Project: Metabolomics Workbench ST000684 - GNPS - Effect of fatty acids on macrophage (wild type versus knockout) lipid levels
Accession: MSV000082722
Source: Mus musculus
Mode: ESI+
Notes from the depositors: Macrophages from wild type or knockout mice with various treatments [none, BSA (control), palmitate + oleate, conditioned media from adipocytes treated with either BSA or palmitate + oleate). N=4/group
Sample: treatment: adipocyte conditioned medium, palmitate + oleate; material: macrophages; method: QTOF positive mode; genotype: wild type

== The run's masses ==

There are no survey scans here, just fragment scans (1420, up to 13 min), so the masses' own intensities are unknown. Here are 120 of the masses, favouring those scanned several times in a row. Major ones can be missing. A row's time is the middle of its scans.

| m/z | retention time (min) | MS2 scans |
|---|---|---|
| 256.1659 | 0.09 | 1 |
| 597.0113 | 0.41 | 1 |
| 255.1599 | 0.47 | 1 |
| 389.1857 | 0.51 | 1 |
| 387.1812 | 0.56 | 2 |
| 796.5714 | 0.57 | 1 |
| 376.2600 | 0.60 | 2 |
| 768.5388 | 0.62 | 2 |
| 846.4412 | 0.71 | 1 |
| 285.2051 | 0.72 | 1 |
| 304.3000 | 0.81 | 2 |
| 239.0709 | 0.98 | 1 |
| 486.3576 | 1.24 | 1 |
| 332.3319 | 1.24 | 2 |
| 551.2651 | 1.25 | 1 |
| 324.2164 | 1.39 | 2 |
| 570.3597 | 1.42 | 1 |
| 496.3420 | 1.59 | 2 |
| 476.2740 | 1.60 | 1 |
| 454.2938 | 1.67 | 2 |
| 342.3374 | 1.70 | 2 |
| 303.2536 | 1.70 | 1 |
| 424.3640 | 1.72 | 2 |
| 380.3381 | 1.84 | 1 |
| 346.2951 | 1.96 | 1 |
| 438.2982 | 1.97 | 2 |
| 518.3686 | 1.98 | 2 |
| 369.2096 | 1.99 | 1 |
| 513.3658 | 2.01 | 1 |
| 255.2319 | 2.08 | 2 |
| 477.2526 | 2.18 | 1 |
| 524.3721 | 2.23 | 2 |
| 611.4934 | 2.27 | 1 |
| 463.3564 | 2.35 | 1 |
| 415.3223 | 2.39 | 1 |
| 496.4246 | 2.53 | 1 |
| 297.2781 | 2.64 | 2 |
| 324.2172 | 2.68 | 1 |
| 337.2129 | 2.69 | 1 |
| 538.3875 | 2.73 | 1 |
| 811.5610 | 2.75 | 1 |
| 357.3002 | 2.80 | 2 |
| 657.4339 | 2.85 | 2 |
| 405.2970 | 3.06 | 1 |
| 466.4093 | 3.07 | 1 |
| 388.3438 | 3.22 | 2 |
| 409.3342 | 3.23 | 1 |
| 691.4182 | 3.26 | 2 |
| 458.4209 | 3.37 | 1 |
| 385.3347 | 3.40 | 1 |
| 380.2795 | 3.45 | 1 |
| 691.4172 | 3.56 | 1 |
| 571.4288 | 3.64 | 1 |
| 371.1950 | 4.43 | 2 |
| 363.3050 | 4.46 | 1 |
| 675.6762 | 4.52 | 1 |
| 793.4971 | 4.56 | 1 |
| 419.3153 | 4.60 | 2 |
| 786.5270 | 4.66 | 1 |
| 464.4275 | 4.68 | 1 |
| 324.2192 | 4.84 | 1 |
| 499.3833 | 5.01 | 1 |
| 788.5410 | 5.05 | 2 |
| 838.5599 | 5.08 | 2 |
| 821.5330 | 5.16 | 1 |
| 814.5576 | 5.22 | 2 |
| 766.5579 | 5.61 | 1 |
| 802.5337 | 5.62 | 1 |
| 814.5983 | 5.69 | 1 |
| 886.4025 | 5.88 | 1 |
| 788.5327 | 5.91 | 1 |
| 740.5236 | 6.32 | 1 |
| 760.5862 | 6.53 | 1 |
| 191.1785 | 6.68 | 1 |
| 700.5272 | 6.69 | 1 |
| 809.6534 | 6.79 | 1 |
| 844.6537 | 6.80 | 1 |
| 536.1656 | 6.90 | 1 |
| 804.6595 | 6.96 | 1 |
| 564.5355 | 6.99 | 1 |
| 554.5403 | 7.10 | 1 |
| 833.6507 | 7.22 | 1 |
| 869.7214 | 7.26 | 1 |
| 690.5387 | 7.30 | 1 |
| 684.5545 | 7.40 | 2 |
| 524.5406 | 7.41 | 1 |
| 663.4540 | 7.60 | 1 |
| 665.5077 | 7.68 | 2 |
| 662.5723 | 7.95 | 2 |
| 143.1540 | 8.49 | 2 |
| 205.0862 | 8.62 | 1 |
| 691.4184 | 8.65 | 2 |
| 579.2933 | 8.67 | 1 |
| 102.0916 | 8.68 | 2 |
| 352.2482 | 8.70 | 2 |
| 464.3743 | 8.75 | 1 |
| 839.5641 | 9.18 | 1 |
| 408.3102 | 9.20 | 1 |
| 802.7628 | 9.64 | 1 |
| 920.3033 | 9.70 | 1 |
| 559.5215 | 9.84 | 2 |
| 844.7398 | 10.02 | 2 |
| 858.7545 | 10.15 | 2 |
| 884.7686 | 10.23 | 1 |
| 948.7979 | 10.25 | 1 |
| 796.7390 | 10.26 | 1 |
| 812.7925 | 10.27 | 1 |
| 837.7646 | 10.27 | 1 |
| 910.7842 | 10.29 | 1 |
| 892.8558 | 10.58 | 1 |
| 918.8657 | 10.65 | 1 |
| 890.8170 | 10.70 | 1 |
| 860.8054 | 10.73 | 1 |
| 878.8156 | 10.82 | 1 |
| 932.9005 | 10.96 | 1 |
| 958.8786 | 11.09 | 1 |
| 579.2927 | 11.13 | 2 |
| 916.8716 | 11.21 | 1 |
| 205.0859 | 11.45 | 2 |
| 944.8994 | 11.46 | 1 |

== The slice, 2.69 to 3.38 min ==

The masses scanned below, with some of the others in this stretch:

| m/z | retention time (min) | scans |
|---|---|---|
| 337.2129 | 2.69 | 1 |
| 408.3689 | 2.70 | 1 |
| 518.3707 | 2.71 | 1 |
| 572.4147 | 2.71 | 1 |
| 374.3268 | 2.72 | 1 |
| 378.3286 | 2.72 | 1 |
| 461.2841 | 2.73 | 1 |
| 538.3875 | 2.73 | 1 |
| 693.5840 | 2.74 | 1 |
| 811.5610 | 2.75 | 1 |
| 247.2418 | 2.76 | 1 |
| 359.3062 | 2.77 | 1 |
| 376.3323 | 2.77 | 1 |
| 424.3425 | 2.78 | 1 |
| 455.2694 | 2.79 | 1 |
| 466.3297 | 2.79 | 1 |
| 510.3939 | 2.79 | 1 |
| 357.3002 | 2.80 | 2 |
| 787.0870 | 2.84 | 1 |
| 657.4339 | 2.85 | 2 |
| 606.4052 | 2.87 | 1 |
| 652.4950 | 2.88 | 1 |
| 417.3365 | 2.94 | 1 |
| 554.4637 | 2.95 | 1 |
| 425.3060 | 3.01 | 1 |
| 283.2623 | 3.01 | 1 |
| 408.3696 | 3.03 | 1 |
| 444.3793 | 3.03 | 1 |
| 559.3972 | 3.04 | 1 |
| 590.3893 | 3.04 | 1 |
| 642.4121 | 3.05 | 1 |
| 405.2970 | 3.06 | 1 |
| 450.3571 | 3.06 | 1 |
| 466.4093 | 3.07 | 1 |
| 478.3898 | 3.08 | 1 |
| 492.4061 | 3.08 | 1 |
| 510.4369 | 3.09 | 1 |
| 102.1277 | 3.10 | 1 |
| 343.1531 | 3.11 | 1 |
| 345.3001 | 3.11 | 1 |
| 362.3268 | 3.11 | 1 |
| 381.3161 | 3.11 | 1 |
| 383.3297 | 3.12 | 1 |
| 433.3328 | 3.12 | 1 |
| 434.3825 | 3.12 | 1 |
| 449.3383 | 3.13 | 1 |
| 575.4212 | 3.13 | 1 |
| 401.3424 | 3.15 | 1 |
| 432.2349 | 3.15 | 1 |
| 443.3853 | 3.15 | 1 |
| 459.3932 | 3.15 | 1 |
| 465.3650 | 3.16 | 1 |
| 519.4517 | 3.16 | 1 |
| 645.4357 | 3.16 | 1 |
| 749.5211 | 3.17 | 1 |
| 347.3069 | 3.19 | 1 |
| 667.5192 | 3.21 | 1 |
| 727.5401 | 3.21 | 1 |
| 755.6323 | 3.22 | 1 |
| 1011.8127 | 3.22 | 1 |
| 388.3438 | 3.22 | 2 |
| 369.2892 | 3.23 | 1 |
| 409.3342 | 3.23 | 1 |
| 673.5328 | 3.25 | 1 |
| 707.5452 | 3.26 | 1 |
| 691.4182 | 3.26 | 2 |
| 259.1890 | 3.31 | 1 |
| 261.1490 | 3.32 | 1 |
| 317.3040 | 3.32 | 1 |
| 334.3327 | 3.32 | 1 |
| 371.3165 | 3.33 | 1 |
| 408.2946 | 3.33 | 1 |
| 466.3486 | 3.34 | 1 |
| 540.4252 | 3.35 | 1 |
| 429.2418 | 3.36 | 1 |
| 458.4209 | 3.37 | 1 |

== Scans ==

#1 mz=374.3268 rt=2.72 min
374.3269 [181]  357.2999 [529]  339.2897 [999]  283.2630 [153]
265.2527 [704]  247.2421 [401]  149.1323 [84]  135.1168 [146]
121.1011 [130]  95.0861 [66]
The ion is C21H44NO4+. Class: Glycerolipids.
Annotated peaks: m/z 374.3269 C21H44NO4+ (precursor); m/z 357.2999 C21H41O4+ loss of NH3; m/z 339.2897 C21H39O3+ loss of H2O + NH3; m/z 283.2630 C18H35O2+ loss of C3H9NO2; m/z 265.2527 C18H33O+; m/z 247.2421 C18H31+; m/z 149.1323 C11H17+; m/z 135.1168 C10H15+; m/z 121.1011 C9H13+; m/z 95.0861 C7H11+

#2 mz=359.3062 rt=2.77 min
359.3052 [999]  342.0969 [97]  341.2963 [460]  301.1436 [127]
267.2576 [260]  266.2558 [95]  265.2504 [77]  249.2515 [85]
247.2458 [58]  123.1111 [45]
Precursor loses H2O to 341.2963. Formula: undetermined. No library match.

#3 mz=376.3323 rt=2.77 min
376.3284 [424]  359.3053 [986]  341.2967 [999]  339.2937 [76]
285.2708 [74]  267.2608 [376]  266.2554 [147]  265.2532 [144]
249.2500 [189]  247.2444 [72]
Precursor loses NH3 to 359.3053. Formula: undetermined. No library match.

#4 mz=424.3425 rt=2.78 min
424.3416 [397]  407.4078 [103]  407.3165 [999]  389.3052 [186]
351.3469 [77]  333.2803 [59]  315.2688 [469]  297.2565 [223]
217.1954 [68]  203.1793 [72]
The ion is C25H46NO4+.
Annotated peaks: m/z 424.3416 C25H46NO4+ (precursor); m/z 407.3165 C25H43O4+ loss of NH3; m/z 389.3052 C25H41O3+ loss of H2O + NH3; m/z 333.2803 C22H37O2+ loss of C3H9NO2; m/z 315.2688 C22H35O+; m/z 297.2565 C22H33+; m/z 217.1954 C16H25+; m/z 203.1793 C15H23+

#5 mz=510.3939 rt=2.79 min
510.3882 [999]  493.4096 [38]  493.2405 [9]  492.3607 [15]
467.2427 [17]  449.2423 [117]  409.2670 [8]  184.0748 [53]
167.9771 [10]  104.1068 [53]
The ion is C26H57NO6P+.

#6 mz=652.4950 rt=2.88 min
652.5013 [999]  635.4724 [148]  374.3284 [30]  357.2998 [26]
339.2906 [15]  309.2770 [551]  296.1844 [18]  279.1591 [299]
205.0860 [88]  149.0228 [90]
Likely formula C34H66O10 ([M+NH4]+, ion C34H70NO10+).
Annotated peaks: m/z 652.5013 C34H70NO10+ (precursor); m/z 635.4724 C34H67O10+ loss of NH3; m/z 374.3284 C21H44NO4+; m/z 357.2998 C21H41O4+; m/z 309.2770 C20H37O2+; m/z 279.1591 C16H23O4+; m/z 205.0860 C12H13O3+; m/z 149.0228 C8H5O3+
Possible structures for C34H66O10 [M+NH4]+ (probability): CCCCCCCCC=CCCCCCCCC(=O)OCCOCCOCCOCCOCCOCCOCCOCCO: 0.46; not listed: 0.54

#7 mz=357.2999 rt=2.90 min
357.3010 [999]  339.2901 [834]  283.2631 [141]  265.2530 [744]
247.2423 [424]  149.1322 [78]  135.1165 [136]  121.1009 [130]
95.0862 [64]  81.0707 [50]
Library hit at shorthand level: MG 18:1 | C21H40O4 | [M+H]+. The chain is known only by its carbons and double bonds. Belongs to monoacylglycerol.
Annotated peaks: m/z 357.3010 C21H41O4+ (precursor); m/z 339.2901 C21H39O3+ loss of H2O; m/z 283.2631 C18H35O2+ loss of C3H6O2; m/z 265.2530 C18H33O+ loss of C3H8O3; m/z 247.2423 C18H31+; m/z 149.1322 C11H17+; m/z 135.1165 C10H15+; m/z 121.1009 C9H13+; m/z 95.0862 C7H11+; m/z 81.0707 C6H9+

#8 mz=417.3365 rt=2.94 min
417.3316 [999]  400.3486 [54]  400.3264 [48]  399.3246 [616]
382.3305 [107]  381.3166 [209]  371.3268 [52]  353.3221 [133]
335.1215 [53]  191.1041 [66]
Precursor loses H2O to 399.3246, 2 H2O to 381.3166. Candidate ion formulas, none certain: C27H45O3+ 0.95. Assuming C27H45O3+: assigned product ions: 399.3246 C27H43O2+, 381.3166 C27H41O+, 353.3221 C26H41+. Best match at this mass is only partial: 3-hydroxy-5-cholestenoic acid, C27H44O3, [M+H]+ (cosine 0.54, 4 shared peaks).

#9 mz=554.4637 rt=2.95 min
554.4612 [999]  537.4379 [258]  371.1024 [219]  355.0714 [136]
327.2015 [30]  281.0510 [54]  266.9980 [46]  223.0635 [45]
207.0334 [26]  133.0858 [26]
Precursor loses NH3 to 537.4379. Formula: undetermined. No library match.

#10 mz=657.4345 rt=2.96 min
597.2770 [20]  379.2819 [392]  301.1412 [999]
Candidate ion formulas, none certain: C37H62NaO8+ 0.20. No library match.

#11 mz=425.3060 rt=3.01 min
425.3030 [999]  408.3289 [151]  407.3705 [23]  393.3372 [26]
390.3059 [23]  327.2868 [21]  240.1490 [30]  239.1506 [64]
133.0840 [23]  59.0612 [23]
Small ions: 59.0612 C2H7N2+. Formula: undetermined. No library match.

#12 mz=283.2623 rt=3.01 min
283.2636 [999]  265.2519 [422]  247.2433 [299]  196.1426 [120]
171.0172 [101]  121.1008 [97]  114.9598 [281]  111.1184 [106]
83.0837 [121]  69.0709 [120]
The ion is C18H35O2+.

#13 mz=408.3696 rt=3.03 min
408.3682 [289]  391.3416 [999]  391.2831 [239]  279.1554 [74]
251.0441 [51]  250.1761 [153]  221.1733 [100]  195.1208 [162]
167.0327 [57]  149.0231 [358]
Ion formula probably C22H50NO5+.
Annotated peaks: m/z 408.3682 C22H50NO5+ (precursor); m/z 391.3416 C22H47O5+ loss of NH3; m/z 221.1733 C11H25O4+ loss of C11H25NO
Possible structures for C22H46O5 [M+NH4]+ (probability): 2-[2-[2-(2-tetradecoxyethoxy)ethoxy]ethoxy]ethanol, CCCCCCCCCCCCCCOCCOCCOCCOCCO: 0.21; CC(C)CCCC(C)CCCC(C)CCCOCC(O)COCC(O)CO: 0.14; 3-(3-hexadecoxy-2-hydroxypropoxy)propane-1,2-diol, CCCCCCCCCCCCCCCCOCC(O)COCC(O)CO: 0.03; not listed: 0.62

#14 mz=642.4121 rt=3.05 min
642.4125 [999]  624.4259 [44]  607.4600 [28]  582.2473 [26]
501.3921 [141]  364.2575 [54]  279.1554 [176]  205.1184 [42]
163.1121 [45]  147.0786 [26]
phosphatidylethanolamine; PE 29:4; C34H60NO8P; [M+H]+.
Annotated peaks: m/z 642.4125 C34H61NO8P+ (precursor); m/z 501.3921 C32H53O4+ loss of C2H8NO4P; m/z 163.1121 C11H15O+

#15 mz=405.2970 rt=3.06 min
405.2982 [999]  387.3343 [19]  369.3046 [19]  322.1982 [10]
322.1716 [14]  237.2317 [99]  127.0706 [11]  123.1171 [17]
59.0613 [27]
Ion formula probably C23H42NaO4+. Another ion of the same compound would help confirm this.

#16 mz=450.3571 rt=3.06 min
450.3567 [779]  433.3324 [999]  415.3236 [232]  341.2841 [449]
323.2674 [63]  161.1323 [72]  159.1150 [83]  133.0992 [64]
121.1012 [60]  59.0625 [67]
Ion formula probably C27H48NO4+. Another ion of the same compound would help confirm this.
Annotated peaks: m/z 450.3567 C27H48NO4+ (precursor); m/z 433.3324 C27H45O4+ loss of NH3; m/z 341.2841 C24H37O+; m/z 161.1323 C12H17+; m/z 121.1012 C9H13+

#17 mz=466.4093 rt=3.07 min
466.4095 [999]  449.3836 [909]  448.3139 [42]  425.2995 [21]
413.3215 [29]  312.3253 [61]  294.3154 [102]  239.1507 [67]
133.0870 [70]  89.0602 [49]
Tentatively CCCCCCCCCCCCCCCOCCOCCOCCOCCOCCO or a related isomer (C25H52O6, [M+NH4]+). Class: Organooxygen compounds. A better scan would help confirm this.
Annotated peaks: m/z 466.4095 C25H56NO6+ (precursor); m/z 449.3836 C25H53O6+ loss of NH3

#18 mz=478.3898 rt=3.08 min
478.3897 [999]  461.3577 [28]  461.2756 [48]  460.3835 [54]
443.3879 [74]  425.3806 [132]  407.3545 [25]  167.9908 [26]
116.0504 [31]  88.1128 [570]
The ion is C29H52NO4+. Class: Steroids and steroid derivatives.
Annotated peaks: m/z 478.3897 C29H52NO4+ (precursor); m/z 88.1128 C5H14N+

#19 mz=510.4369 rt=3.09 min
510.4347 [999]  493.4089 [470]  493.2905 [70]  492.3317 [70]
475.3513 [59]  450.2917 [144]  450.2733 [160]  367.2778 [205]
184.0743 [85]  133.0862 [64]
The ion is C27H60NO7+. A better scan would help confirm this.

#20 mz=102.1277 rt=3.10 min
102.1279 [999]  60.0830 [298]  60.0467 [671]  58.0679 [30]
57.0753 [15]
Ion formula probably C6H16N+.

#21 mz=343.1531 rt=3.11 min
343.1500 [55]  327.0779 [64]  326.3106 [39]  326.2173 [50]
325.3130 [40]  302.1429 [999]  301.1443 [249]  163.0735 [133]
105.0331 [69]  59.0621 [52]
Ion formula probably C20H23O5+. Much of the strong signal is not assigned to this ion.

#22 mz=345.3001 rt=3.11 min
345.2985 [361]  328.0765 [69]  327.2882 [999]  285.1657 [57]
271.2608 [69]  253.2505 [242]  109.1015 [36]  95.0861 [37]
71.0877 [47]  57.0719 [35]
A weak lead: MG 17:0, C20H40O4, [M+H]+. A better scan would help confirm this.
Annotated peaks: m/z 345.2985 C20H41O4+ (precursor); m/z 327.2882 C20H39O3+ loss of H2O

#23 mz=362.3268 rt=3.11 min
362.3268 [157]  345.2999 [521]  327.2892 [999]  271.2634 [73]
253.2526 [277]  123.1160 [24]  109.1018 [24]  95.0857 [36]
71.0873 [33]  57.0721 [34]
Appears at about the same time as scan 22, and together they fit one molecule, C20H40O4, as [M+H]+ there and [M+NH4]+ here. Likely the lipid MG 17:0 (C20H40O4, [M+NH4]+).
Annotated peaks: m/z 362.3268 C20H44NO4+ (precursor); m/z 345.2999 C20H41O4+ loss of NH3; m/z 327.2892 C20H39O3+ loss of H2O + NH3; m/z 271.2634 C17H35O2+ loss of C3H9NO2; m/z 253.2526 C17H33O+

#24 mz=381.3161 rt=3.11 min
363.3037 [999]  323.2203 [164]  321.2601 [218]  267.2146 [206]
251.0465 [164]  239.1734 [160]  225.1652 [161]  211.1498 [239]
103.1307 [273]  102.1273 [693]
Precursor loses H2O to 363.3037. Small ions: 102.1273 C6H16N+. Formula: undetermined. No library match.

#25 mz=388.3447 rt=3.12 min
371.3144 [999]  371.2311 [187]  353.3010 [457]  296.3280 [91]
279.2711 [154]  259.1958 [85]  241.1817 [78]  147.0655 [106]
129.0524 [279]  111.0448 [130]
Likely formula C22H42O4 ([M+NH4]+, ion C22H46NO4+). A better scan would help confirm this.
Annotated peaks: m/z 371.3144 C22H43O4+ loss of NH3; m/z 147.0655 C6H11O4+; m/z 111.0448 C6H7O2+
Possible structures for C22H42O4 [M+NH4]+ (probability): Dioctyl adipate, CCCCCCCCOC(=O)CCCCC(=O)OCCCCCCCC: 0.17; 6-hexadecoxy-6-oxohexanoic acid, CCCCCCCCCCCCCCCCOC(=O)CCCCC(=O)O: 0.08; Di(2-ethylhexyl) adipate, CCCCC(CC)COC(=O)CCCCC(=O)OCC(CC)CCCC: 0.07; 4-octadecoxy-4-oxobutanoic acid, CCCCCCCCCCCCCCCCCCOC(=O)CCC(=O)O: 0.05; not listed: 0.63

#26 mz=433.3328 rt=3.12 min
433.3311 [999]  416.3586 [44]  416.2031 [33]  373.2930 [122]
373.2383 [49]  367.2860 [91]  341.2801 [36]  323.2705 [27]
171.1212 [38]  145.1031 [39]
Ion formula probably C27H45O4+. A better scan would help confirm this.

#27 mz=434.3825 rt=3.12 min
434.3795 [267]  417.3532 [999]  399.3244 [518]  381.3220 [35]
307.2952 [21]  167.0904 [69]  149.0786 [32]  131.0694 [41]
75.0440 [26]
Ion formula probably C24H52NO5+. Another ion of the same compound would help confirm this.

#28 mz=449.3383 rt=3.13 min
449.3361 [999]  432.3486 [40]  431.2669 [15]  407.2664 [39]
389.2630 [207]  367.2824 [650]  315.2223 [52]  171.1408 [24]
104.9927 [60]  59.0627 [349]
Ion formula probably C29H46NaO2+. Another ion of the same compound would help confirm this.

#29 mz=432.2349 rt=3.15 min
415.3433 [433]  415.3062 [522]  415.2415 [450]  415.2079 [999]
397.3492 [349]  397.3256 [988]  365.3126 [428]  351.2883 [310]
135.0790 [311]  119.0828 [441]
Precursor loses NH3 to 415.2079. Formula: undetermined. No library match.

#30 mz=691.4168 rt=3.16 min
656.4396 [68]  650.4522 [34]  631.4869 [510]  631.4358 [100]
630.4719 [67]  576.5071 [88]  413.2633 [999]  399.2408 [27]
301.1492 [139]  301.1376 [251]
The ion is C40H60NaO8+. A better scan would help confirm this.

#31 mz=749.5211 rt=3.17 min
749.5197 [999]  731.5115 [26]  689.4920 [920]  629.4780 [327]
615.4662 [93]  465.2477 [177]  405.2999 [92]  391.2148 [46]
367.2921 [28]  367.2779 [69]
Candidate ion formulas, none certain: C44H69N4O6+ 0.09. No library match.

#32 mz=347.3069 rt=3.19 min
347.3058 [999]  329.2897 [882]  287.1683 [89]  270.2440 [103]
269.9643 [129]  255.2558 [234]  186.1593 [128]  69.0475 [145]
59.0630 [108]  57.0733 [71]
Ion formula probably C20H44O2P+. A better scan would help confirm this.

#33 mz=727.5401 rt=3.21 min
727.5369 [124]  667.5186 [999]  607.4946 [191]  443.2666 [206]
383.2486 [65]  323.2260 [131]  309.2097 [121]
Precursor loses C2H4O2 to 667.5186. Candidate ion formulas, none certain: C38H81O8P2+ 0.27; C40H76N2O7P+ 0.13. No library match.

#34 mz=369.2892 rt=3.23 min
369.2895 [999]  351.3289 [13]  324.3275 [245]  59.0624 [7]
Ion formula probably C20H43NaO2P+. Another ion of the same compound would help confirm this.

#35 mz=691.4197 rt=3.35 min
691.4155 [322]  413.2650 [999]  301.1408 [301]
Ion formula probably C40H60NaO8+.
Annotated peaks: m/z 691.4155 C40H60NaO8+ (precursor); m/z 413.2650 C24H38NaO4+; m/z 301.1408 C16H22NaO4+

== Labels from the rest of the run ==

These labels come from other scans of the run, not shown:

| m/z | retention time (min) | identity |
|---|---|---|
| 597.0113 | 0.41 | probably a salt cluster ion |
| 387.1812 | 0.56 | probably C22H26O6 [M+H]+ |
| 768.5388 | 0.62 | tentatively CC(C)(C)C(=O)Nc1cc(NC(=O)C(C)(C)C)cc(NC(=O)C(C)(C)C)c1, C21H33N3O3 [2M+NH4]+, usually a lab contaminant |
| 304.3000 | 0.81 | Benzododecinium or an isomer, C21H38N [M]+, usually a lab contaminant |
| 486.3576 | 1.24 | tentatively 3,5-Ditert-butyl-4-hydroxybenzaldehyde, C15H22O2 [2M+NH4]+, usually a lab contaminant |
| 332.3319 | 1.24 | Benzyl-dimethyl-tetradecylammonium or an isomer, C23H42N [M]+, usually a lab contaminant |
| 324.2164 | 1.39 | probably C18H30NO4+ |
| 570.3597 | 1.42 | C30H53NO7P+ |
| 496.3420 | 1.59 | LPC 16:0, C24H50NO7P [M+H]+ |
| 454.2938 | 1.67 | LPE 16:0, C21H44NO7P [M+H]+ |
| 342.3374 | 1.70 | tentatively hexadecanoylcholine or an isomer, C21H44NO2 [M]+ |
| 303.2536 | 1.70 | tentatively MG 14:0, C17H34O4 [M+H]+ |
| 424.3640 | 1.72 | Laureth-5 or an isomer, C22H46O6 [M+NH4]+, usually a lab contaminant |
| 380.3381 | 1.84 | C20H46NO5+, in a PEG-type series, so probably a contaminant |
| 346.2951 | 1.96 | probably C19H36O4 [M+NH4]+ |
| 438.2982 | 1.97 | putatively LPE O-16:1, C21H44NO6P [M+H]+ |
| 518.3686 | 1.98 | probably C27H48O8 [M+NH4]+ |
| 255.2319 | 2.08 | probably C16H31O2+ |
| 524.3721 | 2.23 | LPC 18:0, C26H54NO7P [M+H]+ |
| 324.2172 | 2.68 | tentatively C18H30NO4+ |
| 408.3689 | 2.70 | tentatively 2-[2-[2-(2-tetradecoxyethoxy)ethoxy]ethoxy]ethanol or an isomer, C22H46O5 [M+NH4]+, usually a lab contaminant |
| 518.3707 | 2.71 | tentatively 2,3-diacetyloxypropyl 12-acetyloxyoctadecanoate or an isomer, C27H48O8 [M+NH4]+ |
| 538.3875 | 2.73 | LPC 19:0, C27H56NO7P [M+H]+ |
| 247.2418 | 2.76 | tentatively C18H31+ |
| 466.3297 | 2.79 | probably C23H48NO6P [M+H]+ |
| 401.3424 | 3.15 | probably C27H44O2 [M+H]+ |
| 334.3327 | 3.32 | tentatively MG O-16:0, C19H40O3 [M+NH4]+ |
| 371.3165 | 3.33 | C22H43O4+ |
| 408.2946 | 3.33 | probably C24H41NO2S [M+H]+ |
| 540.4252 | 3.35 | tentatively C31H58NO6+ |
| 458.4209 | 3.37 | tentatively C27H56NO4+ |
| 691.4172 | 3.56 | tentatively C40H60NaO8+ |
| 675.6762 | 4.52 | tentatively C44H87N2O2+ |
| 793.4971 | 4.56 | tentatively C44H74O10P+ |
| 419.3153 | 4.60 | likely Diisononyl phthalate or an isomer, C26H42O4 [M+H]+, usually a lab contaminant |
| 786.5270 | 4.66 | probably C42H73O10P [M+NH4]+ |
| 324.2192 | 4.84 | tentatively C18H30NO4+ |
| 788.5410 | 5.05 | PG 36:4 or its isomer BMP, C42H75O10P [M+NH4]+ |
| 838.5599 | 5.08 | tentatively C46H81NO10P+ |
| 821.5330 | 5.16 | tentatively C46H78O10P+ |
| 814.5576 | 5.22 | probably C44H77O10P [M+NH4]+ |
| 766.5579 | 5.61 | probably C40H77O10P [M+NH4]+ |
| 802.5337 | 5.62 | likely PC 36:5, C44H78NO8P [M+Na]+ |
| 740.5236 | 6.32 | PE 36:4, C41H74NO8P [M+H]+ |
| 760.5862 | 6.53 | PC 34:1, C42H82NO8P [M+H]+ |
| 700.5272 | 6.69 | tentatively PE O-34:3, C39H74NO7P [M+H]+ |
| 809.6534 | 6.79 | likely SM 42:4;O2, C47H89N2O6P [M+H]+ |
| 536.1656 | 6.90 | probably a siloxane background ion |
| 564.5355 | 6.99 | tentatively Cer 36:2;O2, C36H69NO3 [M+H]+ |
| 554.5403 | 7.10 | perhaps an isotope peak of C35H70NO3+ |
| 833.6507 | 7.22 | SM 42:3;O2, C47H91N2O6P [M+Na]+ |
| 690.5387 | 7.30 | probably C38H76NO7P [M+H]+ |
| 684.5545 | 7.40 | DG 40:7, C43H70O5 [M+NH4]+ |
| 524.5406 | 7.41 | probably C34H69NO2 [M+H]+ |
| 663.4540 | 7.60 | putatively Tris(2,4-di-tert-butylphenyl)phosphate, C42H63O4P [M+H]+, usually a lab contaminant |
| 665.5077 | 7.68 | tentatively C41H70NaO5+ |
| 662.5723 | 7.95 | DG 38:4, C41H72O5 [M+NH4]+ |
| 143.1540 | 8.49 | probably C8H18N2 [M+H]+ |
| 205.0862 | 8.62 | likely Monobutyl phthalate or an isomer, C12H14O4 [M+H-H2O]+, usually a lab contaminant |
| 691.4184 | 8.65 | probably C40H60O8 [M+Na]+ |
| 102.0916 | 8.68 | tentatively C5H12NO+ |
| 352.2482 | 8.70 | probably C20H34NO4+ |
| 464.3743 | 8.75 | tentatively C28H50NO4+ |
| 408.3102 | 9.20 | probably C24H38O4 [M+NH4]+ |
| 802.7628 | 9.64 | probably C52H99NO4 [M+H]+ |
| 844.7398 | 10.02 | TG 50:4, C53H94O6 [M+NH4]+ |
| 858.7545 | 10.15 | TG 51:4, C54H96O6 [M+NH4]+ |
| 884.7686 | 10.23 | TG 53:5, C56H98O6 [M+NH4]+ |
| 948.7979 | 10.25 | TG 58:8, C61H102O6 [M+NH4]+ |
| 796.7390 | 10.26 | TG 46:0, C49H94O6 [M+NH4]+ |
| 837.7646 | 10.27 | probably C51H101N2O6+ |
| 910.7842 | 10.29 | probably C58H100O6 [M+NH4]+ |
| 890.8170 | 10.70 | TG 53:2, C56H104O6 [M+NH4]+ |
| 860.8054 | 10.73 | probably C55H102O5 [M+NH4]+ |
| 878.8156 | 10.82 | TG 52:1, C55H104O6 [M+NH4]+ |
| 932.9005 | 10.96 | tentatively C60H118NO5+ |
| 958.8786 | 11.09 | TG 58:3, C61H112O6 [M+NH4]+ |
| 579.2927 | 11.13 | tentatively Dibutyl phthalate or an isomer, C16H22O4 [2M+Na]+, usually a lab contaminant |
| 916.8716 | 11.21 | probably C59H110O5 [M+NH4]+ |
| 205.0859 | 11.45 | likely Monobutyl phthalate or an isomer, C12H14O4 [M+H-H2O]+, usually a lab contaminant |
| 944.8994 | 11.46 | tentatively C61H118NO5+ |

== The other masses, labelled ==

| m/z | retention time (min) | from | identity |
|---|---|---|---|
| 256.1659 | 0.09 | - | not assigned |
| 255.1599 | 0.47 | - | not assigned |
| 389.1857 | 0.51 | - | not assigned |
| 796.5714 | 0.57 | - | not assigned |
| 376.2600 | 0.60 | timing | probably [M+H]+ of the molecule that gives 768.5388 (C21H33N3O3), usually a lab contaminant |
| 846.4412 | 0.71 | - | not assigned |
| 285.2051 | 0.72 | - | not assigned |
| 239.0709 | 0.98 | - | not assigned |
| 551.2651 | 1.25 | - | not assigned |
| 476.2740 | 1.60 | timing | probably [M+Na]+ of the molecule that gives 454.2938 (LPE 16:0) |
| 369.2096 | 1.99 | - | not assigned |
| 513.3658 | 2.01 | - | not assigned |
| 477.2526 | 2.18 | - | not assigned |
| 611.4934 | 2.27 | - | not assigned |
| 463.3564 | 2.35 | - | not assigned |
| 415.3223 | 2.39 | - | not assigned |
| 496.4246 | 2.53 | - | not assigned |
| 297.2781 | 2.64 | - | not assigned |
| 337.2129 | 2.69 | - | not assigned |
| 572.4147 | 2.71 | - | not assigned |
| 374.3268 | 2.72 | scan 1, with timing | probably [M+NH4]+ of the molecule that gives 357.3002 (putatively MG 18:1) |
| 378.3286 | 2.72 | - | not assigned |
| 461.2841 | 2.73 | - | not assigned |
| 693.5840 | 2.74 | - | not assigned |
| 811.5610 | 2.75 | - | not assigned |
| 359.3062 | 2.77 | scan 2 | not assigned |
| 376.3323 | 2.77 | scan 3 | not assigned |
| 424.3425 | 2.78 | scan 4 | C25H46NO4+ |
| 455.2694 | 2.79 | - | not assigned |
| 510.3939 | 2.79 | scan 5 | probably C26H57NO6P+ |
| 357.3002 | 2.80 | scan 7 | putatively MG 18:1, C21H40O4 [M+H]+ |
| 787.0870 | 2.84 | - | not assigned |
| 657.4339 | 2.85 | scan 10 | not assigned |
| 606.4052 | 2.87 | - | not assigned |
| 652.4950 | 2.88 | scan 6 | probably C34H66O10 [M+NH4]+ |
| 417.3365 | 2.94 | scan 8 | not assigned |
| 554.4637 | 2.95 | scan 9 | not assigned |
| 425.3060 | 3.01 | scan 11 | not assigned |
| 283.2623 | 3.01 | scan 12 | probably C18H35O2+ |
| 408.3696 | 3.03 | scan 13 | tentatively C22H50NO5+ |
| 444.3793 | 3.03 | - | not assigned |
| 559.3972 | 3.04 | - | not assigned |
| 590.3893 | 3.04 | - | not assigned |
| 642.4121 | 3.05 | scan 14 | PE 29:4, C34H60NO8P [M+H]+ |
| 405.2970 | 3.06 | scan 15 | tentatively C23H42NaO4+ |
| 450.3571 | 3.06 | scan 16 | tentatively C27H48NO4+ |
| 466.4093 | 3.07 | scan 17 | tentatively CCCCCCCCCCCCCCCOCCOCCOCCOCCOCCO or an isomer, C25H52O6 [M+NH4]+, usually a lab contaminant |
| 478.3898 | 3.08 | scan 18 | C29H52NO4+ |
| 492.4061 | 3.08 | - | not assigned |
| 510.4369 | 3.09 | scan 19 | probably C27H60NO7+ |
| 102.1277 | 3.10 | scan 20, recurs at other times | tentatively C6H16N+ (perhaps background, or a peak's tail) |
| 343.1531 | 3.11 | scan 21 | tentatively C20H23O5+ (the spectrum may be mixed) |
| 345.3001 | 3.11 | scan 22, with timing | probably [M+H]+ of the molecule that gives 362.3268 (likely MG 17:0) |
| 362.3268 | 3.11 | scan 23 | likely MG 17:0, C20H40O4 [M+NH4]+ |
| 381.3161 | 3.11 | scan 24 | not assigned |
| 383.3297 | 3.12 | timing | probably [M+H-H2O]+ of the molecule that gives 401.3424 (C27H44O2) |
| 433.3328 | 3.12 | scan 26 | tentatively C27H45O4+ |
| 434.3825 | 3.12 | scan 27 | tentatively C24H52NO5+ |
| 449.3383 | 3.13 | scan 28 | tentatively C29H46NaO2+ |
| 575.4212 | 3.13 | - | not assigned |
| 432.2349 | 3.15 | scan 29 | not assigned |
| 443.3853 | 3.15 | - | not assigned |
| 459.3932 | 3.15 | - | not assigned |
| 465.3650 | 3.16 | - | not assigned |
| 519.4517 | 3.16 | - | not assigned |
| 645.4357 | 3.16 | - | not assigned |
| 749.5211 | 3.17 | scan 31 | not assigned |
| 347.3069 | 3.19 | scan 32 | tentatively C20H44O2P+ |
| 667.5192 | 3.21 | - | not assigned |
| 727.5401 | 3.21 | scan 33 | not assigned |
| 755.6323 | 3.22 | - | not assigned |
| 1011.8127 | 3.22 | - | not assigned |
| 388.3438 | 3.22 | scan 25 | probably C22H42O4 [M+NH4]+ |
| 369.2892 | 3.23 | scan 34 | tentatively C20H43NaO2P+ |
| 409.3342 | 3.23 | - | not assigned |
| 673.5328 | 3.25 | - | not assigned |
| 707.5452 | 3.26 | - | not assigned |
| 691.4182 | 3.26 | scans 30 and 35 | probably C40H60NaO8+ |
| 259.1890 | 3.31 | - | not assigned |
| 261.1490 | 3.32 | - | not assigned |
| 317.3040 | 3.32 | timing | probably [M+H]+ of the molecule that gives 334.3327 (tentatively MG O-16:0) |
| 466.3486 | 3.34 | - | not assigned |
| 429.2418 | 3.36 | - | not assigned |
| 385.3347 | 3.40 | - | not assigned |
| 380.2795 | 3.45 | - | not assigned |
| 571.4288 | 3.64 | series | likely an ethoxylated polymer, in a series 44.026 Da apart in neutral mass |
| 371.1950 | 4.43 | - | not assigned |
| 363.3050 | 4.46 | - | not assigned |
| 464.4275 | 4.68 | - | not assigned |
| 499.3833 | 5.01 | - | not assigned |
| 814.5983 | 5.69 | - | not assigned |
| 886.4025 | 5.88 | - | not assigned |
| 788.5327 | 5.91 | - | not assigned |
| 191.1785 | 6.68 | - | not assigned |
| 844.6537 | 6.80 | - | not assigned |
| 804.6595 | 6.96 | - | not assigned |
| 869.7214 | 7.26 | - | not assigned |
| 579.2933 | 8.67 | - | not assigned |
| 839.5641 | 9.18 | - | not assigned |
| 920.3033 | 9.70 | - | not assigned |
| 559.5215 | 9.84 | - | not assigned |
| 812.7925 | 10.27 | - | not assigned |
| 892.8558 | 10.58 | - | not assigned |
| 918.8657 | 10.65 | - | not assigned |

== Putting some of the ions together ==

- At 0.62 min, 2 masses probably come from one molecule, tentatively CC(C)(C)C(=O)Nc1cc(NC(=O)C(C)(C)C)cc(NC(=O)C(C)(C)C)c1 (C21H33N3O3), usually a lab contaminant: 768.5388 [2M+NH4]+ and 376.2600 [M+H]+.
- At 1.67 min, 2 masses probably come from one molecule, LPE 16:0 (C21H44NO7P): 454.2938 [M+H]+ and 476.2740 [M+Na]+.
- At 2.80 min, 2 masses probably come from one molecule, putatively MG 18:1 (C21H40O4): 357.3002 [M+H]+ and 374.3268 [M+NH4]+.
- At 3.11 min, 2 masses probably come from one molecule, likely MG 17:0 (C20H40O4): 362.3268 [M+NH4]+ and 345.3001 [M+H]+.
- At 3.15 min, 2 masses probably come from one molecule, C27H44O2: 401.3424 [M+H]+ and 383.3297 [M+H-H2O]+.
- At 3.32 min, 2 masses probably come from one molecule, tentatively MG O-16:0 (C19H40O3): 334.3327 [M+NH4]+ and 317.3040 [M+H]+.